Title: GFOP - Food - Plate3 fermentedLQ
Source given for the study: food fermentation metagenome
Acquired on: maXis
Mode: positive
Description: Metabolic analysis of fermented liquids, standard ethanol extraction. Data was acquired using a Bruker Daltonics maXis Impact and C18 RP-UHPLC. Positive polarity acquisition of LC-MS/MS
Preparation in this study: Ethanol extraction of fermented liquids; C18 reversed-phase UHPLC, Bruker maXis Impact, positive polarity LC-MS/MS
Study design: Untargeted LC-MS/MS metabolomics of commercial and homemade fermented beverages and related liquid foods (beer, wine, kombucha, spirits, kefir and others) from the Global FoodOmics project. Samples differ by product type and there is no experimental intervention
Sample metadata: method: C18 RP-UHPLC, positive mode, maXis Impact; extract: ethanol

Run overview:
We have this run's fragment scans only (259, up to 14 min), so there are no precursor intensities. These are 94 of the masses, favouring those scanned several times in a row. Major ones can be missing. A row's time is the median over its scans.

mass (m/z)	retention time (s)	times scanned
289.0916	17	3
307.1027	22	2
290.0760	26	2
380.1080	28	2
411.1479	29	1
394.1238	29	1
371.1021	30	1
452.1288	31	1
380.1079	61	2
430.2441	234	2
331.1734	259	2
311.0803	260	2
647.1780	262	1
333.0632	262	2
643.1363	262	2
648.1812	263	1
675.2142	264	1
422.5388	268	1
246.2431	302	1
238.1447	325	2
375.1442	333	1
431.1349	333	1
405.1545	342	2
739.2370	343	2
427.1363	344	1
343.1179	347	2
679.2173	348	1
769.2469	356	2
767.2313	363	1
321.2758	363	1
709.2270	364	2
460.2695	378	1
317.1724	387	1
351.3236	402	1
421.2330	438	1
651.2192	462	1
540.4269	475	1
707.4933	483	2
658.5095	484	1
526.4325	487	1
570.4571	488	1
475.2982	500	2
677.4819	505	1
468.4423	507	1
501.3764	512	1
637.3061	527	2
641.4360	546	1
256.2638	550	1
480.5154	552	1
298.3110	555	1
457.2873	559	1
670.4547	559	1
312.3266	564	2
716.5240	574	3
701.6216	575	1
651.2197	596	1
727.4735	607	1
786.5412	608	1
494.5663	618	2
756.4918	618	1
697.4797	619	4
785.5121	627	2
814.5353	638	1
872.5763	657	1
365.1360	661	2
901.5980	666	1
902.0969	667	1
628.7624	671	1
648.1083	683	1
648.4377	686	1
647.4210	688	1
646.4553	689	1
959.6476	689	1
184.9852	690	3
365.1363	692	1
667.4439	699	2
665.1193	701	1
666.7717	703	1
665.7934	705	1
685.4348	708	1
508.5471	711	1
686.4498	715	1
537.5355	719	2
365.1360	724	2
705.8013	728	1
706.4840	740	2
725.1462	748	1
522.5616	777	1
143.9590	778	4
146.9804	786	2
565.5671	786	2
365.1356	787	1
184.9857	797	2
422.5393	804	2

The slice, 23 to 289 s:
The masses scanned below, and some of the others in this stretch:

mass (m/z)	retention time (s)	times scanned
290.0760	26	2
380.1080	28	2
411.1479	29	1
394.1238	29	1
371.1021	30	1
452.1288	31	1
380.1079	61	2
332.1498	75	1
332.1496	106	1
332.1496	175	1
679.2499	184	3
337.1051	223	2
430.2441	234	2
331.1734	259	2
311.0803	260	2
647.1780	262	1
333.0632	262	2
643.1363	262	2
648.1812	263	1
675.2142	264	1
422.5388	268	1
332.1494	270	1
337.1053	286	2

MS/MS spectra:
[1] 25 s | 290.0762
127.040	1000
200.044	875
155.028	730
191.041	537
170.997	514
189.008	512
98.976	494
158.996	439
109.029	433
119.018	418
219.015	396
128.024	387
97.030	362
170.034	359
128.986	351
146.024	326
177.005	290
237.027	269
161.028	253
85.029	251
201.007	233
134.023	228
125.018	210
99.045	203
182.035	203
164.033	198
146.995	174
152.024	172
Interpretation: Probably not a sample metabolite as such: calcium adduct ion, CaC6H20NO9+. Confidence 0.55.

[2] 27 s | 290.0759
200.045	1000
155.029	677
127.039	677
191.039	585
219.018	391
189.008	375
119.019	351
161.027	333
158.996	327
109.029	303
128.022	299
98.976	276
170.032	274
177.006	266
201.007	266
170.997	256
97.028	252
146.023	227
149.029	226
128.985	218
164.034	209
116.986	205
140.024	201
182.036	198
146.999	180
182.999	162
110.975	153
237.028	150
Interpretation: Probably not a sample metabolite as such: calcium adduct ion, CaC6H20NO9+. Confidence 0.55.

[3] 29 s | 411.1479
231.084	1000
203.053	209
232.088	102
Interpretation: Losses from the precursor: C6H12O6 to 231.084. Ranked ion formulas (unconfirmed): C21H23N4O3S+, score 0.14. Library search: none.

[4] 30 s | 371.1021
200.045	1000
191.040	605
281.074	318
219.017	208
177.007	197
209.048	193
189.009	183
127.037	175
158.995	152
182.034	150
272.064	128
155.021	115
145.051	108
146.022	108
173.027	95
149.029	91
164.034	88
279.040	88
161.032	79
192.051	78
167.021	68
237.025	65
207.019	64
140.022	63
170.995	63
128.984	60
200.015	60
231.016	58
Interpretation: Losses from the precursor: C6H10O5 to 209.048, C6H12O6 to 191.040. No formula scored well. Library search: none.

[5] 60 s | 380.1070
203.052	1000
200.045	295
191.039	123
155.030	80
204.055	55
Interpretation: Losses from the precursor: C6H12O6 to 200.045. Ranked ion formulas (unconfirmed): C14H19N3NaO8+, score 0.16. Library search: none.

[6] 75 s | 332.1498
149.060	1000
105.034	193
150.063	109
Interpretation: [M+NH4]+ of C18H18O5; probably Diethylene glycol dibenzoate, O=C(OCCOCCOC(=O)c1ccccc1)c1ccccc1 or a near isomer. Confidence 0.89.
Peak formulas, by exact mass: 105.034 = C7H5O+; 149.060 = C9H9O2+
Ranked candidates for C18H18O5 [M+NH4]+: 0.49 Diethylene glycol dibenzoate, O=C(OCCOCCOC(=O)c1ccccc1)c1ccccc1; 0.51 none of these

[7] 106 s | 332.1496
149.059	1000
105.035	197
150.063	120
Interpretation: [M+NH4]+ of C18H18O5; probably Diethylene glycol dibenzoate, O=C(OCCOCCOC(=O)c1ccccc1)c1ccccc1 or a near isomer. Confidence 0.89.
Peak formulas, by exact mass: 105.035 = C7H5O+; 149.059 = C9H9O2+
Ranked candidates for C18H18O5 [M+NH4]+: 0.49 Diethylene glycol dibenzoate, O=C(OCCOCCOC(=O)c1ccccc1)c1ccccc1; 0.51 none of these

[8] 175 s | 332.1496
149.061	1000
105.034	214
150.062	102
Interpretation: [M+NH4]+ of C18H18O5; probably Diethylene glycol dibenzoate, O=C(OCCOCCOC(=O)c1ccccc1)c1ccccc1 or a near isomer. Confidence 0.89. Likely class: Benzene and substituted derivatives.
Peak formulas, by exact mass: 105.034 = C7H5O+; 149.061 = C9H9O2+
Ranked candidates for C18H18O5 [M+NH4]+: 0.49 Diethylene glycol dibenzoate, O=C(OCCOCCOC(=O)c1ccccc1)c1ccccc1; 0.51 none of these

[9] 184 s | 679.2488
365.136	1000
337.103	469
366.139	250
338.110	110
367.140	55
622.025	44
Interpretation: Ranked ion formulas (unconfirmed): C29H43O18+, score 0.09. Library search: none.

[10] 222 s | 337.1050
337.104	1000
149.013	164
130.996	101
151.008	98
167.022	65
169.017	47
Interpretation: The ion is C18H18NaO5+. Another ion of the same compound would help confirm this.

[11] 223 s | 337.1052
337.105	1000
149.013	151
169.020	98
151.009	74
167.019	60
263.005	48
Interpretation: The ion is C18H18NaO5+. Another ion of the same compound would help confirm this.

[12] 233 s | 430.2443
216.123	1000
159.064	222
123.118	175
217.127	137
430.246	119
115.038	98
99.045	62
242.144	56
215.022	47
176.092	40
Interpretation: [M+H]+ of C21H35NO8, probably COC(=O)CCC(=O)OCCN1C(C)(C)CC(OC(=O)CCC(=O)OC)CC1(C)C. Confidence 0.78.
Peak formulas, by exact mass: 99.045 = C5H7O2+; 115.038 = C5H7O3+; 123.118 = C9H15+; 176.092 = C7H14NO4+; 216.123 = C10H18NO4+; 430.246 = C21H36NO8+ precursor
Ranked candidates for C21H35NO8 [M+H]+: 0.78 COC(=O)CCC(=O)OCCN1C(C)(C)CC(OC(=O)CCC(=O)OC)CC1(C)C; 0.22 none of these

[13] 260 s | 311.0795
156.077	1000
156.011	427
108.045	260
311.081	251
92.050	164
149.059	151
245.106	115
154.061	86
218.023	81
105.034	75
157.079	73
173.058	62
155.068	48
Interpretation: [M+H]+ of C12H14N4O4S, probably Sulfadimethoxine, COc1cc(NS(=O)(=O)c2ccc(N)cc2)nc(OC)n1. Confidence 0.78.
Peak formulas, by exact mass: 92.050 = C6H6N+; 105.034 = C7H5O+; 108.045 = C6H6NO+; 149.059 = C9H9O2+; 154.061 = C6H8N3O2+; 156.011 = C6H6NO2S+; 156.077 = C6H10N3O2+; 218.023 = C6H8N3O4S+ (C6H7N lost); 311.081 = C12H15N4O4S+ precursor
Ranked candidates for C12H14N4O4S [M+H]+: 0.78 Sulfadimethoxine, COc1cc(NS(=O)(=O)c2ccc(N)cc2)nc(OC)n1; 0.09 sulphamoprine, COc1cc(OC)nc(NS(=O)(=O)c2ccc(N)cc2)n1; 0.05 Sulfadoxine, COc1ncnc(NS(=O)(=O)c2ccc(N)cc2)c1OC; 0.08 none of these

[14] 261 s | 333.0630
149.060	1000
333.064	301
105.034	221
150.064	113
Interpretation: Appears at about the same time as scan 13, and the two masses fit one molecule, C12H14N4O4S, as [M+H]+ there and [M+Na]+ here. [M+Na]+ of C12H14N4O4S, probably Sulfadimethoxine, COc1cc(NS(=O)(=O)c2ccc(N)cc2)nc(OC)n1. Another ion of the same compound would help confirm this. Confidence 0.74.
Peak formulas, by exact mass: 105.034 = C7H5O+; 149.060 = C9H9O2+; 333.064 = C12H14N4NaO4S+ precursor

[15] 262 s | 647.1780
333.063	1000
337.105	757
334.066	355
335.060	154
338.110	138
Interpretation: Ranked ion formulas (unconfirmed): C34H31O13+, score 0.17. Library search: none.

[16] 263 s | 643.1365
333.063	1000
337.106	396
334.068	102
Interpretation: Comes out with scan 13, and the two masses fit one molecule, C12H14N4O4S, as [M+H]+ there and [2M+Na]+ here. The ion is then C24H28N8NaO8S2+.

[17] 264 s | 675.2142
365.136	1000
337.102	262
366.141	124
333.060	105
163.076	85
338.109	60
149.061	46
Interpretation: Ranked ion formulas (unconfirmed): C29H39O18+, score 0.51. If right, neutral C29H38O18, [M+H]+. If C29H39O18+: assigned ions: 333.060 C16H13O8+, 163.076 C10H11O2+, 149.061 C9H9O2+. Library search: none.

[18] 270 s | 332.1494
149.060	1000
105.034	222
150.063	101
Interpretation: [M+NH4]+ of C18H18O5; probably Diethylene glycol dibenzoate, O=C(OCCOCCOC(=O)c1ccccc1)c1ccccc1 or a near isomer. Confidence 0.89.
Peak formulas, by exact mass: 105.034 = C7H5O+; 149.060 = C9H9O2+
Ranked candidates for C18H18O5 [M+NH4]+: 0.49 Diethylene glycol dibenzoate, O=C(OCCOCCOC(=O)c1ccccc1)c1ccccc1; 0.51 none of these

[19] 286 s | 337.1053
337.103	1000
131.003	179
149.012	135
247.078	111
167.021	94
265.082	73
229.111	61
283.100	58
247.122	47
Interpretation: The ion is C18H18NaO5+. Another ion of the same compound would help confirm this.

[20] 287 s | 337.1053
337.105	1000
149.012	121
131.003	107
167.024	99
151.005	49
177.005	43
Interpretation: The ion is C18H18NaO5+. Another ion of the same compound would help confirm this.

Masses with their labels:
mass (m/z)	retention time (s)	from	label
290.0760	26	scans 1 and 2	probably a calcium adduct ion
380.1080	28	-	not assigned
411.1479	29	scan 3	not assigned
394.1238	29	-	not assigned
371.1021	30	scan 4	not assigned
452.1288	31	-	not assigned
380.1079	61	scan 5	not assigned
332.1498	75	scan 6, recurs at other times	likely Diethylene glycol dibenzoate or an isomer, C18H18O5 [M+NH4]+, usually a lab contaminant (perhaps background, or a peak's tail)
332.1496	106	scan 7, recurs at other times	likely Diethylene glycol dibenzoate or an isomer, C18H18O5 [M+NH4]+, usually a lab contaminant (perhaps background, or a peak's tail)
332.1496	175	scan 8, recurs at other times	likely Diethylene glycol dibenzoate or an isomer, C18H18O5 [M+NH4]+, usually a lab contaminant (perhaps background, or a peak's tail)
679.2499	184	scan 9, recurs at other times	not assigned (perhaps background, or a peak's tail)
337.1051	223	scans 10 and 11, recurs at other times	probably C18H18NaO5+ (perhaps background, or a peak's tail)
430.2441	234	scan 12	likely COC(=O)CCC(=O)OCCN1C(C)(C)CC(OC(=O)CCC(=O)OC)CC1(C)C, C21H35NO8 [M+H]+, usually a lab contaminant
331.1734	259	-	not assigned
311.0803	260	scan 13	likely Sulfadimethoxine, C12H14N4O4S [M+H]+, often an added standard
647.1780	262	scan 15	not assigned
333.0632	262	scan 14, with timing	probably [M+Na]+ of the molecule that gives 311.0803 (likely Sulfadimethoxine), often an added standard
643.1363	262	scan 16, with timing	probably [2M+Na]+ of the molecule that gives 311.0803 (likely Sulfadimethoxine), often an added standard
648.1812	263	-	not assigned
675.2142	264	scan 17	not assigned
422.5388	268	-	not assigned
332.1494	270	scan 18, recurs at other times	likely Diethylene glycol dibenzoate or an isomer, C18H18O5 [M+NH4]+, usually a lab contaminant (perhaps background, or a peak's tail)
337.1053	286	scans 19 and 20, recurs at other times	probably C18H18NaO5+ (perhaps background, or a peak's tail)

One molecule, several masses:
- At 260 s, 3 masses probably come from one molecule, likely Sulfadimethoxine (C12H14N4O4S), often an added standard: 311.0803 [M+H]+, 333.0632 [M+Na]+ and 643.1363 [2M+Na]+.